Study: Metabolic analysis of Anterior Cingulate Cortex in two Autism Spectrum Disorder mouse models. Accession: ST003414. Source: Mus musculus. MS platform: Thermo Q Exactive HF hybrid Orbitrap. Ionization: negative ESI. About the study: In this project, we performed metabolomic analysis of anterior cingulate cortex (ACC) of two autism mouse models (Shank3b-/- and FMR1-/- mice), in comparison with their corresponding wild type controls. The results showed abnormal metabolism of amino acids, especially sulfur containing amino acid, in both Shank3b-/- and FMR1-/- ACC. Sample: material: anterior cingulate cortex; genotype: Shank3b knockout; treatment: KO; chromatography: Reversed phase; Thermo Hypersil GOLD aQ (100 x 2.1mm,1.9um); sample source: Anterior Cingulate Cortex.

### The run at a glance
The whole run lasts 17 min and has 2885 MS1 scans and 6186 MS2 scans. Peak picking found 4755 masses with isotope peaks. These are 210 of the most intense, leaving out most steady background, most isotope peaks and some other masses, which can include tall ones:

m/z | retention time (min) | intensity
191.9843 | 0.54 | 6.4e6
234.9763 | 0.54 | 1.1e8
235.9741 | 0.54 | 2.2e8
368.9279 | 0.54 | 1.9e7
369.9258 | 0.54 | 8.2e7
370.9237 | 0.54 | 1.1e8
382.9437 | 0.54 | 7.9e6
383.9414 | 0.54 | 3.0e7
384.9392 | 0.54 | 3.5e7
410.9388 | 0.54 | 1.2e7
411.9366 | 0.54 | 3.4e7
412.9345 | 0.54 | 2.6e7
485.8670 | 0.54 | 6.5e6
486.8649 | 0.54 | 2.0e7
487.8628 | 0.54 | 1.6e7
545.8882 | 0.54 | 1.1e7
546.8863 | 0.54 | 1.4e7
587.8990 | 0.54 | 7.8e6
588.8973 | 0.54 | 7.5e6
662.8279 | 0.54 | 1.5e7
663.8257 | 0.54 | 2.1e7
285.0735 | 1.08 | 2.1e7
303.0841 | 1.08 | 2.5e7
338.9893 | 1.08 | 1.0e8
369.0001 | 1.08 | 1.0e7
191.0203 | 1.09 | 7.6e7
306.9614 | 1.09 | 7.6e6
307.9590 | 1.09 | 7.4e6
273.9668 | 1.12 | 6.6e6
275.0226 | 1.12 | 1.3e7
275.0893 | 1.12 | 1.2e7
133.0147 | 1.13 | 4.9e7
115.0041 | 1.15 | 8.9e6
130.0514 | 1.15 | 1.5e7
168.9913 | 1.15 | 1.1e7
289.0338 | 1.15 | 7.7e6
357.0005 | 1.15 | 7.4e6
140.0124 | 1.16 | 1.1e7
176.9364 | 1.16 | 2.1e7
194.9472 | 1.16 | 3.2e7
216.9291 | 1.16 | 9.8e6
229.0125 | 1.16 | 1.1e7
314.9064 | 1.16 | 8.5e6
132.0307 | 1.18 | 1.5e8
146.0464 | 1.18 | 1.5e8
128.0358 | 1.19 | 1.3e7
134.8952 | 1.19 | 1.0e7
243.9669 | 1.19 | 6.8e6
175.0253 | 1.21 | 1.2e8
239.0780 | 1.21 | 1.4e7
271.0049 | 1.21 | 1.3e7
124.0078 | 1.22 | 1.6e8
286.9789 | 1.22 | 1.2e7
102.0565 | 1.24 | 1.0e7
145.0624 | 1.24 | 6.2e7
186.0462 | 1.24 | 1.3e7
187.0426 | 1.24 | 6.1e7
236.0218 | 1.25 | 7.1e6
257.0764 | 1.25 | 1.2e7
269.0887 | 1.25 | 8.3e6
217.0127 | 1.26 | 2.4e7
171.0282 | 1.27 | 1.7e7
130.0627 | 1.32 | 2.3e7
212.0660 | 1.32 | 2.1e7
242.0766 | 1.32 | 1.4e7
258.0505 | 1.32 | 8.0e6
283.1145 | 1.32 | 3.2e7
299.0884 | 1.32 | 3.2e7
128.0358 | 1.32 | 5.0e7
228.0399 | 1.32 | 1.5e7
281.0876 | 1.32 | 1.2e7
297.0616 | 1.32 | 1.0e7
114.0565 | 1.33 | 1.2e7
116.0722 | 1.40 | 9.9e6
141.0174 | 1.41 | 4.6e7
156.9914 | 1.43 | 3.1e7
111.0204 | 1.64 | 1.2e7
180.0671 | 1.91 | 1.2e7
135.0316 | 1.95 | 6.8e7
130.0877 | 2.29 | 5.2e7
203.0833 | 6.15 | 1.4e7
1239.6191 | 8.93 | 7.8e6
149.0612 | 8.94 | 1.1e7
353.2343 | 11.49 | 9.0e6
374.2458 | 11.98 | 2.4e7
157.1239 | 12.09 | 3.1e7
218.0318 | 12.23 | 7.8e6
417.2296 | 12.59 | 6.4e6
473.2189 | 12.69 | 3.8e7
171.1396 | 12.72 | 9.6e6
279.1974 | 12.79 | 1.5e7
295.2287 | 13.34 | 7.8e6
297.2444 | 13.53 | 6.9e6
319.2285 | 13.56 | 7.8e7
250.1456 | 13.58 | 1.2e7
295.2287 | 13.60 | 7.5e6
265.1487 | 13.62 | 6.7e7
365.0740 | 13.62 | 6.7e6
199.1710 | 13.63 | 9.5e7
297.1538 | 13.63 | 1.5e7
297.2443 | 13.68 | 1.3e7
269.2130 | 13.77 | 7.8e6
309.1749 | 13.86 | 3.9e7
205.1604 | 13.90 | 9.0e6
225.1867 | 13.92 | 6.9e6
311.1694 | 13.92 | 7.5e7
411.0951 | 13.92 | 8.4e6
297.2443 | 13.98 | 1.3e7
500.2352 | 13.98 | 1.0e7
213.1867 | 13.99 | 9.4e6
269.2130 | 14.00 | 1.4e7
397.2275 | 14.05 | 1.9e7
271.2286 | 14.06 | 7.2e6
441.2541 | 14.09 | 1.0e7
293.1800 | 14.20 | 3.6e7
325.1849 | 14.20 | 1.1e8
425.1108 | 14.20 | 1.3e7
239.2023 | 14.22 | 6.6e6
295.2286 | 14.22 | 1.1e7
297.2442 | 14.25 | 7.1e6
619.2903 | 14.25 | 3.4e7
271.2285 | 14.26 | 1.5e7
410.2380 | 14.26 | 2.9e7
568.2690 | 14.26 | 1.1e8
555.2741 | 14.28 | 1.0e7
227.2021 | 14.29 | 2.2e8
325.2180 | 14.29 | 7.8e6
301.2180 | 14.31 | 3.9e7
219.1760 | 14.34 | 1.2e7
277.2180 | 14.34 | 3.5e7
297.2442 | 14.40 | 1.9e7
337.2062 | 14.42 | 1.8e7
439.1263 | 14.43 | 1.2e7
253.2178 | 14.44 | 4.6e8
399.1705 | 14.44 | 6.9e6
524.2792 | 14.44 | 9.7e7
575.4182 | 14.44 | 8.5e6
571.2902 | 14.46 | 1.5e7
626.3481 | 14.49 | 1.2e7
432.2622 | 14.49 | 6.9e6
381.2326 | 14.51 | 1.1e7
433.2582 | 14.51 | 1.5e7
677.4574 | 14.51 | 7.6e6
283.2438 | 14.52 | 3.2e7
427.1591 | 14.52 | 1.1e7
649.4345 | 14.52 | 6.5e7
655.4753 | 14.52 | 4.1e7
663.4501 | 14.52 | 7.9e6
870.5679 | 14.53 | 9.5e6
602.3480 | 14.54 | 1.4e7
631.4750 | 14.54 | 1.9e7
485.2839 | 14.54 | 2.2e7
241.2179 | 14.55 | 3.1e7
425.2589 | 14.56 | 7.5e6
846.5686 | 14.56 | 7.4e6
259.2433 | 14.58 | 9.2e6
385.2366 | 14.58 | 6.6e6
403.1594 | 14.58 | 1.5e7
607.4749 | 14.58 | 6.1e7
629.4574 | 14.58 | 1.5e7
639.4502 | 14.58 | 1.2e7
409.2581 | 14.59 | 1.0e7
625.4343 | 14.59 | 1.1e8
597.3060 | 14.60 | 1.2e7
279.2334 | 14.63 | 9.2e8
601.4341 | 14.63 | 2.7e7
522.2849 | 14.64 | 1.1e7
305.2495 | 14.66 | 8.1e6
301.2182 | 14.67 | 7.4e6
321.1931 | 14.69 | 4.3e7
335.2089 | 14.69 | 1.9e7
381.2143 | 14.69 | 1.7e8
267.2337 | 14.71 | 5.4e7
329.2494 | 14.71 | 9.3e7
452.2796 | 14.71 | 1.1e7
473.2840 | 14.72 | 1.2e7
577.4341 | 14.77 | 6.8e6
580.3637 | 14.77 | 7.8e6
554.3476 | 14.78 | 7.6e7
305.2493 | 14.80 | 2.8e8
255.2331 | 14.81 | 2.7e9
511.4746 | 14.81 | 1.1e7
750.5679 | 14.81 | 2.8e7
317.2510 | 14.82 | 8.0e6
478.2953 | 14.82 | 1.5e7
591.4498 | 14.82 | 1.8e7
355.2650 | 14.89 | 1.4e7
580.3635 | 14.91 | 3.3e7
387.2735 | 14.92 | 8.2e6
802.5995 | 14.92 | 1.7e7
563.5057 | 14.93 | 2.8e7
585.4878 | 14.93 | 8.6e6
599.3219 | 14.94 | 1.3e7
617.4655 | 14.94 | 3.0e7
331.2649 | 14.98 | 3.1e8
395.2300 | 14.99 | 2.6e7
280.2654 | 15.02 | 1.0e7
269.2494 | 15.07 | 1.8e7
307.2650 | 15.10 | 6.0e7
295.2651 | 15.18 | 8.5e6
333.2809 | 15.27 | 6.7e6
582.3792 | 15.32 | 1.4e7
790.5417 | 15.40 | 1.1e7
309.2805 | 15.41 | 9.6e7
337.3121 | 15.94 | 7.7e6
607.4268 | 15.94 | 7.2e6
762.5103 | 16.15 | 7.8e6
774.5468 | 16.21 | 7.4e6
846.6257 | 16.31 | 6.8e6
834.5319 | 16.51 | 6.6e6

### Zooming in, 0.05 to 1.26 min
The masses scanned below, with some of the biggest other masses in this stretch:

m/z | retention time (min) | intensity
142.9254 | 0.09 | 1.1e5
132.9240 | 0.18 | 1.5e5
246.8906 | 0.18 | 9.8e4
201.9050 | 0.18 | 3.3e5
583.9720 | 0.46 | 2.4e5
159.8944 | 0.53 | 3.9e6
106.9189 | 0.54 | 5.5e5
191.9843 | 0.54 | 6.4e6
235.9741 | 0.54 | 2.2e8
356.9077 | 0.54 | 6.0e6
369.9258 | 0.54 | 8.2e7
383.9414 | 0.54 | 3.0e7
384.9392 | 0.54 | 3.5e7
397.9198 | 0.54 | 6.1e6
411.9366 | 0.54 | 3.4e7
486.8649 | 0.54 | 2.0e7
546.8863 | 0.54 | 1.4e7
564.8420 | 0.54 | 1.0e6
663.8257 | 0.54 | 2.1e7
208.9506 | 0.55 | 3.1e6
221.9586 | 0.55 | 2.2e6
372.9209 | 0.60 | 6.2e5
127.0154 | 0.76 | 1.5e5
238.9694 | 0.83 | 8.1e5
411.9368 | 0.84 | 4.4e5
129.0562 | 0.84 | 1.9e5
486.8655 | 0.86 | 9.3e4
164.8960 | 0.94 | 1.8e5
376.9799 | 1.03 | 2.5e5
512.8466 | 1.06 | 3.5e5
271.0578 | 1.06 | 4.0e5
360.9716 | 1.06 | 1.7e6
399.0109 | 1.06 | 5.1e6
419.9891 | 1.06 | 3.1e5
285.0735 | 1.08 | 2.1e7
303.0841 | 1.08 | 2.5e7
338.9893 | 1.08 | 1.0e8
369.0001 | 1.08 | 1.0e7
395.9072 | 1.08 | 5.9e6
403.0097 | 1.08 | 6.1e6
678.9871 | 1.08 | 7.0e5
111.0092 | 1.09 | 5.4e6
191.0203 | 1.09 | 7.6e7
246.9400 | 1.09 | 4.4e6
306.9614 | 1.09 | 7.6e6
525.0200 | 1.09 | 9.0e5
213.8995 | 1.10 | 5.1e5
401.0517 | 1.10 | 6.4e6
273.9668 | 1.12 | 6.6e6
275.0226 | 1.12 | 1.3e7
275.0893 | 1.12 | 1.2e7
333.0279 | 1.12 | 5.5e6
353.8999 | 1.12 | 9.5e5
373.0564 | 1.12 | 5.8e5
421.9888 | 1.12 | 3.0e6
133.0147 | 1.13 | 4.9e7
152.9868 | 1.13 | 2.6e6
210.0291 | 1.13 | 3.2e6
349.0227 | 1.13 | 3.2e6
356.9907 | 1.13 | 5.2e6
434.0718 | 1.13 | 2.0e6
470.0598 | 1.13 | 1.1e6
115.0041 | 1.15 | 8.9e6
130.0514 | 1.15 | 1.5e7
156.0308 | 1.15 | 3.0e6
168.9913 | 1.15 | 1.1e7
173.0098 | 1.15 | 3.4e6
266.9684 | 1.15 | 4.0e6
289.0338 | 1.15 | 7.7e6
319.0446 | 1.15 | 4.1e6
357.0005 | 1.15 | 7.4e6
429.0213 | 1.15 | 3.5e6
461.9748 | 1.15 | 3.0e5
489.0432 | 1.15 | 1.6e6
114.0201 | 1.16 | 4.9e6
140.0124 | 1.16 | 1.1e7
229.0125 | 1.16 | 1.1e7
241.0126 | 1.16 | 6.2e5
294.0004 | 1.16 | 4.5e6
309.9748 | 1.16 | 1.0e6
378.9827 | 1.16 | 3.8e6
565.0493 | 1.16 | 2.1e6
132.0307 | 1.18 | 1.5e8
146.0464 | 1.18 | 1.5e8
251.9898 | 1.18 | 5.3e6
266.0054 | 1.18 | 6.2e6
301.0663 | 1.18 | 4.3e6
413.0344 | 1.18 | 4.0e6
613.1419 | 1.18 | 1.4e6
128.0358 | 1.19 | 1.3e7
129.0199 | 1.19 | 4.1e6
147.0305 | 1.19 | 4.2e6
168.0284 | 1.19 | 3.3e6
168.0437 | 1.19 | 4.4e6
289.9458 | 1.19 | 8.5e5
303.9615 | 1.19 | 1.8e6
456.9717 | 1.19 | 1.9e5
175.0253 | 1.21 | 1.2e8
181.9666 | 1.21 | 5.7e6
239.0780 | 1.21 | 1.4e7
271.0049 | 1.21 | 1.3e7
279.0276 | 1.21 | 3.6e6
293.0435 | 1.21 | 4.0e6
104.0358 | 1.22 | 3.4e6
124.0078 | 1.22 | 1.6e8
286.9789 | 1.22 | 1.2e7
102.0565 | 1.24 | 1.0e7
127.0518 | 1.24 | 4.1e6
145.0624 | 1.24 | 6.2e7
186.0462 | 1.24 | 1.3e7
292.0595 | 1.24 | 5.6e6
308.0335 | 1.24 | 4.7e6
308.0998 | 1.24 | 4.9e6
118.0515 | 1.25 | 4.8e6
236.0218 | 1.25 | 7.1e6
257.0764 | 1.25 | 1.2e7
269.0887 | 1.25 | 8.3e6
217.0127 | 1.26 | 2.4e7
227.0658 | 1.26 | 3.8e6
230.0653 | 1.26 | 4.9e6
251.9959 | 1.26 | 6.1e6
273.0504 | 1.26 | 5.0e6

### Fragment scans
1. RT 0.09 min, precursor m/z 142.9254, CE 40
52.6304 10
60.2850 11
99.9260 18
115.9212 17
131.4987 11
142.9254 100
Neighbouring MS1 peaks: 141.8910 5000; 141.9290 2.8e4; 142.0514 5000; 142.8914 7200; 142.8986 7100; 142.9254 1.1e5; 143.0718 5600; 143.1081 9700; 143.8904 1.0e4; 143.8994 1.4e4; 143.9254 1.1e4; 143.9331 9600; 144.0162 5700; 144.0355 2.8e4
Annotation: Best ion formula, uncertain: C3BrN2-.

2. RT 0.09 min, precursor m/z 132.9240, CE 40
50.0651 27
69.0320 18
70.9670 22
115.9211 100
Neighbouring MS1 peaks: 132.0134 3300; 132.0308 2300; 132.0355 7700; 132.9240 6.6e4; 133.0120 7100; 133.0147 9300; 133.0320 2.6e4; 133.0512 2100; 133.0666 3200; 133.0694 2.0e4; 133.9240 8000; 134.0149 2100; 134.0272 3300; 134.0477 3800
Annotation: Reads as inorganic or metal-containing ion. Estimated probability 0.65. The spectrum may be mixed.

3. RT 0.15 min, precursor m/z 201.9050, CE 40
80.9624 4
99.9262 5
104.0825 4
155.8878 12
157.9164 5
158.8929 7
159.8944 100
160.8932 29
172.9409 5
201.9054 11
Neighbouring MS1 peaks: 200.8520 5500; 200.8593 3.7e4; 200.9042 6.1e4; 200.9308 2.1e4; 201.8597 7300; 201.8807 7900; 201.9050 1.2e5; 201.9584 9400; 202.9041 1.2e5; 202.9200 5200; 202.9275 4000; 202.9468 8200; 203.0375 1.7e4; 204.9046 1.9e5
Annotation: Reads as inorganic or metal-containing ion. Estimated probability 0.80.

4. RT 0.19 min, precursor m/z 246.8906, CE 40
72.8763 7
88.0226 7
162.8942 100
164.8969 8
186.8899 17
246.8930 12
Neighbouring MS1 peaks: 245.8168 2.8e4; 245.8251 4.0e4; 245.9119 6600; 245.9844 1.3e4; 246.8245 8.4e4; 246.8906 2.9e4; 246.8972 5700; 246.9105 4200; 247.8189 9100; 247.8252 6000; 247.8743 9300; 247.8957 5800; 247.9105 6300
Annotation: Reads as inorganic or metal-containing ion. Estimated probability 0.65. The spectrum may be mixed.

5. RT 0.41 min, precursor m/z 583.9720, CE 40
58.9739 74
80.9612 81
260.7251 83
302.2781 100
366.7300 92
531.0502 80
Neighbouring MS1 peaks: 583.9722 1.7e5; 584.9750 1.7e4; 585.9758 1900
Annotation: Reads as inorganic or metal-containing ion. Estimated probability 0.65.

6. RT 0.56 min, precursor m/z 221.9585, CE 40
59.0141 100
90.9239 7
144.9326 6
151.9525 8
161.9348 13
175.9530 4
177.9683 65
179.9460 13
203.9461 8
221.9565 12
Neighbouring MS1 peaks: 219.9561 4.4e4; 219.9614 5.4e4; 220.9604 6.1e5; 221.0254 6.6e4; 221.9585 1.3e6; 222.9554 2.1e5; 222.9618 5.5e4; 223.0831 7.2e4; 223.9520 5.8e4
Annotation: Precursor loses CO2 to 177.9683. Formula: undetermined. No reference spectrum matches.

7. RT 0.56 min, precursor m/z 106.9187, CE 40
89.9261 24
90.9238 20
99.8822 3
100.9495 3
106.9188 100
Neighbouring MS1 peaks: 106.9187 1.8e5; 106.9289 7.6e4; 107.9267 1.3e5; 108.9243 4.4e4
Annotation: Reads as inorganic or metal-containing ion. Estimated probability 0.65.

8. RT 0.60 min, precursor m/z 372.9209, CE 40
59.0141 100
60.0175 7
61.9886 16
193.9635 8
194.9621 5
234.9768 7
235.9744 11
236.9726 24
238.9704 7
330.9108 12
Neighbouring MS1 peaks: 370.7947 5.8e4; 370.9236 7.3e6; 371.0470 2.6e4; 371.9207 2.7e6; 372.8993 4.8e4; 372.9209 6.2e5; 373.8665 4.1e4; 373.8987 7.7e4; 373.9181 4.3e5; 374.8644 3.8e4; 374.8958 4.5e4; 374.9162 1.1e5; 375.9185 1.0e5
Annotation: Precursor loses C2H2O to 330.9108. Formula: undetermined. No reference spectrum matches.

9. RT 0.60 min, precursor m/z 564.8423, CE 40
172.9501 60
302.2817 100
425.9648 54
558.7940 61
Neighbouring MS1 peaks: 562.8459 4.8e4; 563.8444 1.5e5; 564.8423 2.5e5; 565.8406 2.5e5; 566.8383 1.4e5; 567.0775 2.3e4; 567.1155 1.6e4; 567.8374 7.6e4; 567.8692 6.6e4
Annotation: Reads as inorganic or metal-containing ion. Estimated probability 0.65.

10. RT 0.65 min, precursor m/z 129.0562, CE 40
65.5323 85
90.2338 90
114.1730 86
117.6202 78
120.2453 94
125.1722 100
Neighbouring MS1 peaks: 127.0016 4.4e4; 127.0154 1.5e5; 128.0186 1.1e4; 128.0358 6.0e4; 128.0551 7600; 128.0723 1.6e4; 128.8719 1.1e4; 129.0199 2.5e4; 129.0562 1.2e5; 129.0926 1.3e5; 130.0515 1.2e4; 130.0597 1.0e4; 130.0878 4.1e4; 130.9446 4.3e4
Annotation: Best ion formula, uncertain: C6H9O3-. A better scan would help confirm this. Some main peaks are unassigned, so the spectrum may be mixed. The spectrum may be mixed.

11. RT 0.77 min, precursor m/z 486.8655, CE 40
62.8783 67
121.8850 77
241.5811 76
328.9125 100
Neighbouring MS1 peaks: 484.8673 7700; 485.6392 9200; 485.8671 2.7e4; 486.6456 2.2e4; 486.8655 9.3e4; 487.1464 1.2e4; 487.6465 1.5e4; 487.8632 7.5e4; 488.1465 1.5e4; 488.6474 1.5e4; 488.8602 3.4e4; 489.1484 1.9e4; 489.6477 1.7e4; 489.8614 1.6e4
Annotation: Reads as inorganic or metal-containing ion. A better scan would help confirm this. Estimated probability 0.78.

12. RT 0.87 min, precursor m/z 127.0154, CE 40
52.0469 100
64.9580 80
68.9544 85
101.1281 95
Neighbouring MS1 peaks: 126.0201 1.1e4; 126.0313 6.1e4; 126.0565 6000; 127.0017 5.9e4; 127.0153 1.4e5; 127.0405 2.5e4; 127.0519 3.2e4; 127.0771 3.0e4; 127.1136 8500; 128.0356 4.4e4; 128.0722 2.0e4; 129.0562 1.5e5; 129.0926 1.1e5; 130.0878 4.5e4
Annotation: Best ion formula, uncertain: C4H3N2O3-. Some main peaks are unassigned, so the spectrum may be mixed. The spectrum may be mixed.

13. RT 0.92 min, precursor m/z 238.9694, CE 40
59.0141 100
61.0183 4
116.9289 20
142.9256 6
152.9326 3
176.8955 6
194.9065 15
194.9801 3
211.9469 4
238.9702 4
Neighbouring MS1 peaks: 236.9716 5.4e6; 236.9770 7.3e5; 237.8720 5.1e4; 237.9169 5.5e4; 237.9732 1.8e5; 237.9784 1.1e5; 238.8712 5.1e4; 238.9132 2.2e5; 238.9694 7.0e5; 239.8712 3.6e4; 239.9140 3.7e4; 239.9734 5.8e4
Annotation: Tentative formulas, best first: C6H7O6S2- 0.35. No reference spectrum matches.

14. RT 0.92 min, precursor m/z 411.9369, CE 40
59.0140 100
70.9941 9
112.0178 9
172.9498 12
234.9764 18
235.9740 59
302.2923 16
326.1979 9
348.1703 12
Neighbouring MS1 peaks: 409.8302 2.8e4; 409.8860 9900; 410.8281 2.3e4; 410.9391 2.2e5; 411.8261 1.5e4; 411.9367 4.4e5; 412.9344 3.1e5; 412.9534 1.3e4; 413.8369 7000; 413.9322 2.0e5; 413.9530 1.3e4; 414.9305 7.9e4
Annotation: Tentative formulas, best first: C7H9Cl2N3O11P- 0.09. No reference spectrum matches.

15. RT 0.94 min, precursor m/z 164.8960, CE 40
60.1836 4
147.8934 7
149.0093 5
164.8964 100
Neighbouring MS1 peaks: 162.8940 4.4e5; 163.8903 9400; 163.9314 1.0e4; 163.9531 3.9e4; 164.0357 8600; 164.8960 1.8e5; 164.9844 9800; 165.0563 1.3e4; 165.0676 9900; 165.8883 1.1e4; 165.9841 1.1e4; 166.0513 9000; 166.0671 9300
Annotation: Reads as inorganic or metal-containing ion. A better scan would help confirm this. Estimated probability 0.78.

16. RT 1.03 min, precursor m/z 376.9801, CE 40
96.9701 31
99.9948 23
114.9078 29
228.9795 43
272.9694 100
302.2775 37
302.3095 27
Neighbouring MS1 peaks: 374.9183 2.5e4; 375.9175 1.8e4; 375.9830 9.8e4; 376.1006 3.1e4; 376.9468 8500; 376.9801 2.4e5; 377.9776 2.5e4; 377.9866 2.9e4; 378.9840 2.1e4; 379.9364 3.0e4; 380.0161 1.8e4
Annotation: Reads as inorganic or metal-containing ion. Estimated probability 0.65.

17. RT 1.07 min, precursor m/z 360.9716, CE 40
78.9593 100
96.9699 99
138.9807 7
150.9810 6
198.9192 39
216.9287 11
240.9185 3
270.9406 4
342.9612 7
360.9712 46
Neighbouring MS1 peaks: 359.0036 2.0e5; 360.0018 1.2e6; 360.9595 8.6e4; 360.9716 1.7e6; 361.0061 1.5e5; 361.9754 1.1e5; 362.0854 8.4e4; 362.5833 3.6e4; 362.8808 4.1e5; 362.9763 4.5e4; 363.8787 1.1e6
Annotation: Ion C6H12NaO12P2-, likely [M+Na-2H]- of C6H14O12P2; structure open. Estimated probability 0.92. Class: Organooxygen compounds. Another ion of the same compound would help confirm this.
Peak assignments:
360.9712 C6H12NaO12P2- precursor
342.9612 C6H10NaO11P2-
270.9406 C3H6NaO9P2-
216.9287 H4NaO8P2-
198.9192 H2NaO7P2-
150.9810 C3H4O5P-
138.9807 C2H4O5P-
96.9699 H2O4P-
78.9593 O3P-

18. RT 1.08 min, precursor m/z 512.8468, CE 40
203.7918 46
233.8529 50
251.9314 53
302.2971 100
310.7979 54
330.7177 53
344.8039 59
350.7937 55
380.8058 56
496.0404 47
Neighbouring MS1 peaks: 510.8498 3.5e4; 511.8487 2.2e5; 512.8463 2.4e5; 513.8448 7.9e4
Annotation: Reads as inorganic or metal-containing ion. Estimated probability 0.65.

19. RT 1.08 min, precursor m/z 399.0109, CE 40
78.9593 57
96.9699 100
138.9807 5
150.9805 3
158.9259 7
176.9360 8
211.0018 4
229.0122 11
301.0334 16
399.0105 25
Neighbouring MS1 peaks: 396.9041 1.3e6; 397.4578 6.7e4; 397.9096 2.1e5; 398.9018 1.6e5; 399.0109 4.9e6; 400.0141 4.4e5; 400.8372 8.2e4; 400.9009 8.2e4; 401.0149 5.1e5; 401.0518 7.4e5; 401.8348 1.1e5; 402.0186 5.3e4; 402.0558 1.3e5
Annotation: Appears at about the same time as scan 17, and together they fit one molecule, C6H14O12P2, as [M+Na-2H]- there and [M+CH3COO]- here. The ion is then C8H17O14P2-.
Possible structures for C8H18O14P2 [M-H]- (probability):
O=C(C(O)C(O)COP(=O)(O)O)C(O)C(O)C(O)COP(=O)(O)O (in silico), p=0.19
O=P(O)(O)OCC(O)C(O)C1OC(OP(=O)(O)O)C(O)C(O)C1O, p=0.04
other, p=0.77
Peak assignments:
399.0105 C8H17O14P2- precursor
301.0334 C8H14O10P-
229.0122 C5H10O8P-
138.9807 C2H4O5P-
96.9699 H2O4P-
78.9593 O3P-

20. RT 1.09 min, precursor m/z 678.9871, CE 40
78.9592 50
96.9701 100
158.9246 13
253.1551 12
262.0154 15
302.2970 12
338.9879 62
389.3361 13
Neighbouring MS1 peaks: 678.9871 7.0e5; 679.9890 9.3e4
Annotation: Elutes with scan 17, and together they fit one molecule, C6H14O12P2, as [M+Na-2H]- there and [2M-H]- here. Going by this scan only: Reads as inorganic or metal-containing ion. Estimated probability 0.65.

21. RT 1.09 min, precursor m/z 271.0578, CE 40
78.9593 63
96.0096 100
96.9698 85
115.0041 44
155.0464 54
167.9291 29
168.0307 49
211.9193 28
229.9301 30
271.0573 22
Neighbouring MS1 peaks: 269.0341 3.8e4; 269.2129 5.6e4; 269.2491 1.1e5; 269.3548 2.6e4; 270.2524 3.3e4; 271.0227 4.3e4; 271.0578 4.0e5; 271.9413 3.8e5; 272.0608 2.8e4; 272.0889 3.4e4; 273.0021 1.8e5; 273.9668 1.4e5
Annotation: Formula: undetermined. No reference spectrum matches.

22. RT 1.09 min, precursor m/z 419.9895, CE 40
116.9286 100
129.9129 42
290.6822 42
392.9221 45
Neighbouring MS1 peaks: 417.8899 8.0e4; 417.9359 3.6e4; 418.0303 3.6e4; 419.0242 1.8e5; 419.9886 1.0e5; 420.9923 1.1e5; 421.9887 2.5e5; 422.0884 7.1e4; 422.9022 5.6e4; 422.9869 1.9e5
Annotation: Reads as inorganic or metal-containing ion. Estimated probability 0.65.

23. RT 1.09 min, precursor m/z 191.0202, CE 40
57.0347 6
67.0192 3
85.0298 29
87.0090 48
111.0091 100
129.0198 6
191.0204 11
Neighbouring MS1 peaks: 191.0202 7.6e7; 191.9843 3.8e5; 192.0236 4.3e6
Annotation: Level 2: Citric acid | C6H8O7 | [M-H]- | O=C(O)CC(O)(CC(=O)O)C(=O)O. Belongs to Carboxylic acids and derivatives.
Peak assignments:
191.0204 C6H7O7- precursor
129.0198 C5H5O4-
111.0091 C5H3O3-
87.0090 C3H3O3-
85.0298 C4H5O2-
57.0347 C3H5O-

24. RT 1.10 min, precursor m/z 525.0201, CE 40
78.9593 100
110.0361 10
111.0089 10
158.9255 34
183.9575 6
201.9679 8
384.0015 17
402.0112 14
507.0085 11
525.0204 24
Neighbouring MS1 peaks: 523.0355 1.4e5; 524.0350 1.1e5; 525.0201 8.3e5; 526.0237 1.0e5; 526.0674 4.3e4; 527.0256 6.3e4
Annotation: Ion C11H20N4O14P3-, likely [M-H]- of C11H21N4O14P3; structure open. Estimated probability 0.96. Class: Pyrimidine nucleotides.
Possible structures for C11H21N4O14P3 [M-H]- (probability):
NCCOP(=O)(O)OP(=O)(O)OP(=O)(O)OCC1OC(n2ccc(N)nc2=O)C(O)C1O (in silico), p=0.20
NCCOP(=O)(OCC1OC(n2ccc(N)nc2=O)C(O)C1O)OP(=O)(O)OP(=O)(O)O (in silico), p=0.04
other, p=0.76
Peak assignments:
525.0204 C11H20N4O14P3- precursor
402.0112 C9H14N3O11P2-
384.0015 C9H12N3O10P2-
201.9679 C2H6NO6P2-
183.9575 C2H4NO5P2-
111.0089 C5H3O3-
110.0361 C4H4N3O-
78.9593 O3P-

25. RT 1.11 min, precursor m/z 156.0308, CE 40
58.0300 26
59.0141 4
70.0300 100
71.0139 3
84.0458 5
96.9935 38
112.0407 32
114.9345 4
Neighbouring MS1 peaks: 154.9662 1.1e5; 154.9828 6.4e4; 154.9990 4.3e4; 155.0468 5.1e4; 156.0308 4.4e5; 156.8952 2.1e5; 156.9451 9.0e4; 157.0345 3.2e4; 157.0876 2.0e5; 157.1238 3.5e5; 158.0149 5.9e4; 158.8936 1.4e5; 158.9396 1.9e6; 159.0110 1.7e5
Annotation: The ion is C6H6NO4-. Estimated probability 1.00.
Peak assignments:
112.0407 C5H6NO2-
96.9935 C4HO3-
84.0458 C4H6NO-
70.0300 C3H4NO-
59.0141 C2H3O2-
58.0300 C2H4NO-

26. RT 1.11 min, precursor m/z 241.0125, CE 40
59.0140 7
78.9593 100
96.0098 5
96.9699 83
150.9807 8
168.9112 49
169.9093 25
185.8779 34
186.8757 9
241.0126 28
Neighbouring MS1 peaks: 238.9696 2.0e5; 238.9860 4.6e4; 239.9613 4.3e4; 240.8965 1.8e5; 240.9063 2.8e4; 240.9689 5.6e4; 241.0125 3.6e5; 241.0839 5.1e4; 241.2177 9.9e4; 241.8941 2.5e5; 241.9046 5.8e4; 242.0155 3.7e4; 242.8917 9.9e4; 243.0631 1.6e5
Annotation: Ion C6H10O8P-, likely [M-H]- of C6H11O8P; structure open. Estimated probability 0.95.
Possible structures for C6H11O8P [M-H]- (probability):
(2,3-dihydroxy-4,5-dioxohexyl) dihydrogen phosphate, CC(=O)C(=O)C(O)C(O)COP(=O)(O)O, p=0.13
O=C1CC(O)C(O)C(COP(=O)(O)O)O1, p=0.04
other, p=0.83
Peak assignments:
241.0126 C6H10O8P- precursor
150.9807 C3H4O5P-
96.9699 H2O4P-
78.9593 O3P-
59.0140 C2H3O2-

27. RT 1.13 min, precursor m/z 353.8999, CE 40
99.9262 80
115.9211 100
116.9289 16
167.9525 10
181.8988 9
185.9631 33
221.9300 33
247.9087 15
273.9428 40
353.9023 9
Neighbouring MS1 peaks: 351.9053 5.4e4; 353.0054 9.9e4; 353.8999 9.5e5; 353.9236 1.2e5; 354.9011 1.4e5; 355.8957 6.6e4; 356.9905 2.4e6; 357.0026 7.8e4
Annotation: Reads as inorganic or metal-containing ion. Estimated probability 0.80.

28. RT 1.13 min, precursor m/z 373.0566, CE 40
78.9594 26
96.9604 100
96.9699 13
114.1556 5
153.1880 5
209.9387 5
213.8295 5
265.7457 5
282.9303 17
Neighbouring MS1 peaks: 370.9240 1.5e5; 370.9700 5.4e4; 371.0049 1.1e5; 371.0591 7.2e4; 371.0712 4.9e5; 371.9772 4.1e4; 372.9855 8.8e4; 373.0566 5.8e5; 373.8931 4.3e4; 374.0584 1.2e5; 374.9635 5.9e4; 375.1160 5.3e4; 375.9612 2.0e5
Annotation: Reads as inorganic or metal-containing ion. Estimated probability 0.80.

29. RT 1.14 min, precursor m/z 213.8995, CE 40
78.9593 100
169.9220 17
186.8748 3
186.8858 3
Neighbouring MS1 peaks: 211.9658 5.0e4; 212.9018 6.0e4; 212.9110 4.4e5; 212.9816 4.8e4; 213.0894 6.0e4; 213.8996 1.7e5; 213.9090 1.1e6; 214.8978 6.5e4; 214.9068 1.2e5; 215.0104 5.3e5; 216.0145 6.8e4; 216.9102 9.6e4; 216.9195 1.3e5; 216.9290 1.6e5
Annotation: Reads as inorganic or metal-containing ion. Estimated probability 0.65. The spectrum may be mixed.

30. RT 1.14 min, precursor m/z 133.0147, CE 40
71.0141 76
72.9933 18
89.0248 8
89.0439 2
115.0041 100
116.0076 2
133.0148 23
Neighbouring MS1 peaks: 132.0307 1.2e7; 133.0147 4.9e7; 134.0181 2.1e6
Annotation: The ion is C4H5O5-. Estimated probability 1.00. Class: Hydroxy acids and derivatives.
Peak assignments:
133.0148 C4H5O5- precursor
115.0041 C4H3O4-
89.0248 C3H5O3-
72.9933 C2HO3-
71.0141 C3H3O2-

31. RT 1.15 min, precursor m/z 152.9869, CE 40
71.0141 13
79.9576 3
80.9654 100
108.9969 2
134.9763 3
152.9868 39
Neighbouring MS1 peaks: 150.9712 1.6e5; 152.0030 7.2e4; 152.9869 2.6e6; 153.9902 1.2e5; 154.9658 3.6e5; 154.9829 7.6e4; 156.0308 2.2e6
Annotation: [M-H]- of C3H6O5S; best candidate, uncertain: 3-Sulfopropanoic acid, O=C(O)CCS(=O)(=O)O. Estimated probability 0.58. Class: Organic sulfonic acids and derivatives.
Possible structures for C3H6O5S [M-H]- (probability):
3-Sulfopropanoic acid, O=C(O)CCS(=O)(=O)O, p=0.58
3-hydroxy-2-oxopropane-1-sulfonic acid, O=C(CO)CS(=O)(=O)O, p=0.05
other, p=0.37
Peak assignments:
152.9868 C3H5O5S- precursor
80.9654 HO3S-
71.0141 C3H3O2-

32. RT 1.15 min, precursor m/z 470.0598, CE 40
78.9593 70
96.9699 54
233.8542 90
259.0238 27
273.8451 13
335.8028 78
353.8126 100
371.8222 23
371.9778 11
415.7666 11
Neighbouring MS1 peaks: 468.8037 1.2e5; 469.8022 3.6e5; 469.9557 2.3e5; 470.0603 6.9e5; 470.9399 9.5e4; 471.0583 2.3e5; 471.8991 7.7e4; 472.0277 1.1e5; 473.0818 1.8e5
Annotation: Reads as inorganic or metal-containing ion. Estimated probability 0.80.

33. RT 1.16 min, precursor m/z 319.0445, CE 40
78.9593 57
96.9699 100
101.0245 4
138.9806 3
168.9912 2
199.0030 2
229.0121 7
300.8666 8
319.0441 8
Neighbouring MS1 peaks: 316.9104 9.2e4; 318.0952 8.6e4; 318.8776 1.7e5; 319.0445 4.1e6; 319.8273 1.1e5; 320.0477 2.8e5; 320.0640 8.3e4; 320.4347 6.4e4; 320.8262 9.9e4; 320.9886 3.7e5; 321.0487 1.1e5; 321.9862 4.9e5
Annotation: Ion C8H16O11P-, likely [M-H]- of C8H17O11P; structure open. Estimated probability 0.99. Class: Organooxygen compounds.
Possible structures for C8H17O11P [M-H]- (probability):
O=C(C(O)C(O)COP(=O)(O)O)C(O)C(O)C(O)CO (in silico), p=0.09
O=P(O)(O)OC1OC(C(O)C(O)CO)C(O)C(O)C1O, p=0.04
other, p=0.87
Peak assignments:
319.0441 C8H16O11P- precursor
229.0121 C5H10O8P-
101.0245 C4H5O3-
96.9699 H2O4P-
78.9593 O3P-

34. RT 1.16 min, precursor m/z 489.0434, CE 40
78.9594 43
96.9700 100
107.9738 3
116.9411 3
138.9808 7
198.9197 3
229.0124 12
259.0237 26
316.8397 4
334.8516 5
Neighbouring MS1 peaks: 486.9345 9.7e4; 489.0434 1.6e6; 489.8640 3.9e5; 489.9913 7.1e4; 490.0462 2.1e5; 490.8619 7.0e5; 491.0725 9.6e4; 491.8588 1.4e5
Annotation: Best ion formula, uncertain: C11H23O17P2-. Another ion of the same compound would help confirm this. Estimated probability 0.70.
Peak assignments:
259.0237 C6H12O9P-
229.0124 C5H10O8P-
138.9808 C2H4O5P-
96.9700 H2O4P-
78.9594 O3P-

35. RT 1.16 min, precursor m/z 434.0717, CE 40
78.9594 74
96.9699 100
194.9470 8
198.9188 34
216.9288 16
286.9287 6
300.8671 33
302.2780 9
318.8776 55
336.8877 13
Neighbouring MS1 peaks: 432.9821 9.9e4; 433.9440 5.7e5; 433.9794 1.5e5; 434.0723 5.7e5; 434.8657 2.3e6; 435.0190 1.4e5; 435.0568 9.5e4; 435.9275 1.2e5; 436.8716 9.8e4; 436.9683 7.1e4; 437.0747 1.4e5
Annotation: Best ion formula, uncertain: C12H21NO14P-. A better scan would help confirm this. Estimated probability 0.81. The spectrum may be mixed.
Peak assignments:
96.9699 H2O4P-
78.9594 O3P-

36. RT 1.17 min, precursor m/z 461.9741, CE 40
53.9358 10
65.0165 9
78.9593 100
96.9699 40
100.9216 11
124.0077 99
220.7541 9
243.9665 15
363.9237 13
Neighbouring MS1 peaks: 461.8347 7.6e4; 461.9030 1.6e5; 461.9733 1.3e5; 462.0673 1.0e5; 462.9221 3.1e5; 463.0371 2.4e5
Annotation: Reads as inorganic or metal-containing ion. Estimated probability 0.80. The spectrum may be mixed.

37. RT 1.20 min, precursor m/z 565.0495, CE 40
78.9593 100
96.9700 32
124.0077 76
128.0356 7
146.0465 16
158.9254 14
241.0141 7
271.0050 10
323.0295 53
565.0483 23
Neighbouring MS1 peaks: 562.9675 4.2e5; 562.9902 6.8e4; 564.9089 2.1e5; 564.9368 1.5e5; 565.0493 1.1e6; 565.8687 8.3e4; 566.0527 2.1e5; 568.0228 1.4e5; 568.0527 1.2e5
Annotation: [M-H]- of C15H24N2O17P2; probably Uridine diphosphate glucose, O=c1nc(O)ccn1C1OC(COP(=O)(O)OP(=O)(O)OC2OC(CO)C(O)C(O)C2O)C(O)C1O or a near isomer. Estimated probability 0.81. Class: Pyrimidine nucleotides.
Peak assignments:
565.0483 C15H23N2O17P2- precursor
323.0295 C9H12N2O9P-
271.0050 C9H9N2O4P2-
146.0465 C5H8NO4-
128.0356 C5H6NO3-
96.9700 H2O4P-
78.9593 O3P-

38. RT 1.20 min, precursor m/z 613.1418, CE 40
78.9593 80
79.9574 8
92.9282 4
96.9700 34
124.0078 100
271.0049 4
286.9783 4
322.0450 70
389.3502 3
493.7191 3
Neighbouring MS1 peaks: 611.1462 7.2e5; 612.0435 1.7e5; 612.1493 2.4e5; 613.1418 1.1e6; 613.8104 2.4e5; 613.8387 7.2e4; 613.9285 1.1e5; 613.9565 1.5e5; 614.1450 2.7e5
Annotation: [M-H]- of C20H31N4O16P; best candidate, uncertain: CMP-N-acetyl-beta-neuraminate, CC(=O)NC1C(O)CC(OP(=O)(O)OCC2OC(n3ccc(N)nc3=O)C(O)C2O)(C(=O)O)OC1C(O)C(O)CO. Estimated probability 0.63. Class: Pyrimidine nucleotides.
Possible structures for C20H31N4O16P [M-H]- (probability):
CMP-N-acetyl-beta-neuraminate, CC(=O)NC1C(O)CC(OP(=O)(O)OCC2OC(n3ccc(N)nc3=O)C(O)C2O)(C(=O)O)OC1C(O)C(O)CO, p=0.63
Phospohnate analogues of CMP-Neu5Ac, CC(=O)NC1C(O)CC(OP(=O)(O)OCC2OC(n3ccc(=N)nc3O)C(O)C2O)(C2OO2)OC1C(O)C(O)CO, p=0.05
CC(=O)NC1C(O)CC(O)(C(=O)O)OC1C(O)C(O)COP(=O)(O)OCC1OC(n2ccc(N)nc2=O)C(O)C1O, p=0.03
other, p=0.29
Peak assignments:
322.0450 C9H13N3O8P-
96.9700 H2O4P-
78.9593 O3P-

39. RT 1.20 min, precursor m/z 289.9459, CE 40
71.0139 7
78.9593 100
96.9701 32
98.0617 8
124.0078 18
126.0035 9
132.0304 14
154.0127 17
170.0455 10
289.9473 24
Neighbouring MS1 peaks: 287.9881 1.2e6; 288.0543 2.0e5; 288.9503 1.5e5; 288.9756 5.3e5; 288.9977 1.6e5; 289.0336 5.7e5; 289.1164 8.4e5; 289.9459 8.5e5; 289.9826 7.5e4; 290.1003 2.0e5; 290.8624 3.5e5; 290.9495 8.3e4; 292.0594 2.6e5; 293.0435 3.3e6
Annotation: Formula: undetermined. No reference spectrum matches.

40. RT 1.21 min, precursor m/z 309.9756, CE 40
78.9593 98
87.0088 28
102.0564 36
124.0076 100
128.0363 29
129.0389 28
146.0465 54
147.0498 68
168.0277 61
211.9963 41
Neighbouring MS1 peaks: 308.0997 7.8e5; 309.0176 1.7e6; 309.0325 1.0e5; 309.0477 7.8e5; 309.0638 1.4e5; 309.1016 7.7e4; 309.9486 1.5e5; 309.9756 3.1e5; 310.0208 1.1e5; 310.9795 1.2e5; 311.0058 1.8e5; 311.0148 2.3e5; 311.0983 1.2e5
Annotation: Formula: undetermined. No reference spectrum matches.

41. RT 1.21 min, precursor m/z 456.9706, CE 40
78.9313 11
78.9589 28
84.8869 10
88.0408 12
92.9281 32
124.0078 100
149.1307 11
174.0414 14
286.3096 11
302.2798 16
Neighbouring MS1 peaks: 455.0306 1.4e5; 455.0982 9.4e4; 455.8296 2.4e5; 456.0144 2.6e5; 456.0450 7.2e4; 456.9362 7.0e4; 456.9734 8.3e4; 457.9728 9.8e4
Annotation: Formula: undetermined. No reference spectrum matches.

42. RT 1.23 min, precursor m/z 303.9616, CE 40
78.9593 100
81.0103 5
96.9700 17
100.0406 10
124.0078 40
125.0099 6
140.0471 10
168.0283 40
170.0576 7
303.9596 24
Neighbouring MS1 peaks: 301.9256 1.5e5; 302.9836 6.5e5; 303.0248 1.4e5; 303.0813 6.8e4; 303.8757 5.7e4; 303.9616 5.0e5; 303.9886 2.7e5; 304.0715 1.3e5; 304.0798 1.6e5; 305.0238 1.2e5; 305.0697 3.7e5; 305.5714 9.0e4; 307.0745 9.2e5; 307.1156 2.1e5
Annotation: Formula: undetermined. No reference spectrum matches. The spectrum may be mixed.

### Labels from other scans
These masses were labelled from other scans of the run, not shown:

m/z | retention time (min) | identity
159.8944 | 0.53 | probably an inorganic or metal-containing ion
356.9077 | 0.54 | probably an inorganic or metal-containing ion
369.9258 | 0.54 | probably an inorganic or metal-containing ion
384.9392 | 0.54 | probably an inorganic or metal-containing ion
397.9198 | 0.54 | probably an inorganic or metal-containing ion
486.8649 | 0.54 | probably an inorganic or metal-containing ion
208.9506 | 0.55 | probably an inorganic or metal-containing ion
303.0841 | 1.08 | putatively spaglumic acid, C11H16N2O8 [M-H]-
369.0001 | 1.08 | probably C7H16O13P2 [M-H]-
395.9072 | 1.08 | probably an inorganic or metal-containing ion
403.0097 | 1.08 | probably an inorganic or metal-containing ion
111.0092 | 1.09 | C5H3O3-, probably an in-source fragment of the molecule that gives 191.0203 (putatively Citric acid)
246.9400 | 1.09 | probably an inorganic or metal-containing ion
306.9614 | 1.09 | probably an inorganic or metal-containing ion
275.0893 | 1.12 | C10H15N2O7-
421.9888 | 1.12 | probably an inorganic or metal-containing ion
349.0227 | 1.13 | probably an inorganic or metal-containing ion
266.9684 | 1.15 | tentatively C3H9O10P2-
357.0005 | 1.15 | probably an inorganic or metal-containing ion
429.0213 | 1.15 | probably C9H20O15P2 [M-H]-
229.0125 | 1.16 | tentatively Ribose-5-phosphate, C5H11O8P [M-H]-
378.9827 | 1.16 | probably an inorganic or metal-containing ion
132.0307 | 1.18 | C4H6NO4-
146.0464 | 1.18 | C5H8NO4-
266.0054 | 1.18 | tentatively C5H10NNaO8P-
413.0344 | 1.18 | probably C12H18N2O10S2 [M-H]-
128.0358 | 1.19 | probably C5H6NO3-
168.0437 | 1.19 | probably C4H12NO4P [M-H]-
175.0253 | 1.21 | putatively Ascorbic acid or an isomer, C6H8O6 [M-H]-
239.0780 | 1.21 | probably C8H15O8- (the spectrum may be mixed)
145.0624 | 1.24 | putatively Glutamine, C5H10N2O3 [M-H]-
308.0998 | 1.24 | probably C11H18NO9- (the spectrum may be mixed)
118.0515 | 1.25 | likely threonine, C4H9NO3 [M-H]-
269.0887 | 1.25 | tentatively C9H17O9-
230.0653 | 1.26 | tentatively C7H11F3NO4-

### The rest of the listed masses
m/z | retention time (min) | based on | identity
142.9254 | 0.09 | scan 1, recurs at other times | tentatively C3BrN2- (perhaps background, or a peak's tail)
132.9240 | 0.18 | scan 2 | probably an inorganic or metal-containing ion
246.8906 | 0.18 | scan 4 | probably an inorganic or metal-containing ion
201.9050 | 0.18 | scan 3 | probably an inorganic or metal-containing ion
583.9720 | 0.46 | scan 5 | probably an inorganic or metal-containing ion
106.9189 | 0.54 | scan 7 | probably an inorganic or metal-containing ion
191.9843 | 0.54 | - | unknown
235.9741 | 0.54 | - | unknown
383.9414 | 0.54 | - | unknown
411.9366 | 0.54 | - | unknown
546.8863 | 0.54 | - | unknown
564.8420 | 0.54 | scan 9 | probably an inorganic or metal-containing ion
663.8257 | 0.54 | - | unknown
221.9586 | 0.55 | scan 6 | unknown
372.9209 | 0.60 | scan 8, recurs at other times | unknown (perhaps background, or a peak's tail)
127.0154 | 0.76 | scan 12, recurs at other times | tentatively C4H3N2O3- (the spectrum may be mixed) (perhaps background, or a peak's tail)
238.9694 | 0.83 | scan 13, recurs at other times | unknown (perhaps background, or a peak's tail)
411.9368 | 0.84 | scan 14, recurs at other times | unknown (perhaps background, or a peak's tail)
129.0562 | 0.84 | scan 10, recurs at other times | tentatively C6H9O3- (the spectrum may be mixed) (perhaps background, or a peak's tail)
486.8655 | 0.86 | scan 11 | probably an inorganic or metal-containing ion
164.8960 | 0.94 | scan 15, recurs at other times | probably an inorganic or metal-containing ion (perhaps background, or a peak's tail)
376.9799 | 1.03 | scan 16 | probably an inorganic or metal-containing ion
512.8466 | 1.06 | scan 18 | probably an inorganic or metal-containing ion
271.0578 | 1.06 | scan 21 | unknown
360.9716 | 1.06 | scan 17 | probably C6H14O12P2 [M+Na-2H]-
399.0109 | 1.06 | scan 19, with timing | probably [M+CH3COO]- of the molecule that gives 360.9716 (C6H14O12P2)
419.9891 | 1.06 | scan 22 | probably an inorganic or metal-containing ion
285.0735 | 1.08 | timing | probably [M-H-H2O]- of the molecule that gives 303.0841 (putatively spaglumic acid)
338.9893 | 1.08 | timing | probably [M-H]- of the molecule that gives 360.9716 (C6H14O12P2)
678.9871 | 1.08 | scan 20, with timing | probably [2M-H]- of the molecule that gives 360.9716 (C6H14O12P2)
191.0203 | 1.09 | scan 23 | putatively Citric acid, C6H8O7 [M-H]-
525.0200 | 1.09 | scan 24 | probably C11H21N4O14P3 [M-H]-
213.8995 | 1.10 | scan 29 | probably an inorganic or metal-containing ion
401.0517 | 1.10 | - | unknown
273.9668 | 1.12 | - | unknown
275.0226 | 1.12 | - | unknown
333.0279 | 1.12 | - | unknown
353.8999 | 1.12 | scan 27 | probably an inorganic or metal-containing ion
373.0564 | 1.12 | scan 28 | probably an inorganic or metal-containing ion
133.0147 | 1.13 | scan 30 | C4H5O5-, which with 168.9913 and 115.0041 fits [M-H]- of C4H6O5
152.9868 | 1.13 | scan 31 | tentatively 3-Sulfopropanoic acid, C3H6O5S [M-H]-
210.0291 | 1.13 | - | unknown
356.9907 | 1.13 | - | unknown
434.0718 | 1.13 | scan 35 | tentatively C12H21NO14P- (the spectrum may be mixed)
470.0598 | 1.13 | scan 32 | probably an inorganic or metal-containing ion
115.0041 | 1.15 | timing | probably [M-H-H2O]- of the molecule that gives 133.0147 (C4H6O5)
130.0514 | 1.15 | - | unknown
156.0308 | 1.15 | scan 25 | C6H6NO4-
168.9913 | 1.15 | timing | probably [M+Cl]- of the molecule that gives 133.0147 (C4H6O5)
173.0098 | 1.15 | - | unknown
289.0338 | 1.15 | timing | probably [M+CH3COO]- of the molecule that gives 229.0125 (tentatively Ribose-5-phosphate)
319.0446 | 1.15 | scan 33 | probably C8H17O11P [M-H]-
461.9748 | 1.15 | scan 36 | probably an inorganic or metal-containing ion
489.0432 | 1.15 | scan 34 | tentatively C11H23O17P2-
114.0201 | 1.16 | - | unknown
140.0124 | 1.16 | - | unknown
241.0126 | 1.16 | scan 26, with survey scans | probably an isotope peak of 239.0172, and not the ion that its scan alone suggests
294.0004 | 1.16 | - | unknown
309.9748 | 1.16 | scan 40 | unknown
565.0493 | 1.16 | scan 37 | likely Uridine diphosphate glucose or an isomer, C15H24N2O17P2 [M-H]-
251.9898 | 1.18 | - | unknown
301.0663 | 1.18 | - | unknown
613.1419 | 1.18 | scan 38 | tentatively CMP-N-acetyl-beta-neuraminate, C20H31N4O16P [M-H]-
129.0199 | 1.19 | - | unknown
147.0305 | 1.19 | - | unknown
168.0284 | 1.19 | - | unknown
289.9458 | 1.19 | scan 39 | unknown
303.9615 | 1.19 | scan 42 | unknown
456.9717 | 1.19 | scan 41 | unknown
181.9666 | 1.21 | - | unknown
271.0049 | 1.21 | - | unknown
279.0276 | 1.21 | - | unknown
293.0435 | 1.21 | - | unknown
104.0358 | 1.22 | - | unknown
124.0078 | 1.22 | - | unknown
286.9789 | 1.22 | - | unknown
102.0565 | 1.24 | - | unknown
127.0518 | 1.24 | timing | probably [M-H-H2O]- of the molecule that gives 145.0624 (putatively Glutamine)
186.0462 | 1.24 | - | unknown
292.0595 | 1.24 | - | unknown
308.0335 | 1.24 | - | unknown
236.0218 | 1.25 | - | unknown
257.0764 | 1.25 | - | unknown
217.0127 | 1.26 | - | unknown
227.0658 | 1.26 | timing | probably [M-H+CH3COONa]- of the molecule that gives 145.0624 (putatively Glutamine)
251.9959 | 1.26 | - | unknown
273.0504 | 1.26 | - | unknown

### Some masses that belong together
- At 1.06 min, 4 masses probably come from one molecule, C6H14O12P2: 360.9716 [M+Na-2H]-, 338.9893 [M-H]-, 399.0109 [M+CH3COO]- and 678.9871 [2M-H]-.
- At 1.08 min, 2 masses probably come from one molecule, putatively spaglumic acid (C11H16N2O8): 303.0841 [M-H]- and 285.0735 [M-H-H2O]-.
- At 1.09 min, 2 masses probably come from one molecule, putatively Citric acid (C6H8O7): 191.0203 [M-H]- and 111.0092 fragment.
- At 1.13 min, 3 masses probably come from one molecule, C4H6O5: 133.0147 [M-H]-, 168.9913 [M+Cl]- and 115.0041 [M-H-H2O]-.
- At 1.16 min, 2 masses probably come from one molecule, tentatively Ribose-5-phosphate (C5H11O8P): 229.0125 [M-H]- and 289.0338 [M+CH3COO]-.
- At 1.24 min, 3 masses probably come from one molecule, putatively Glutamine (C5H10N2O3): 145.0624 [M-H]-, 227.0658 [M-H+CH3COONa]- and 127.0518 [M-H-H2O]-.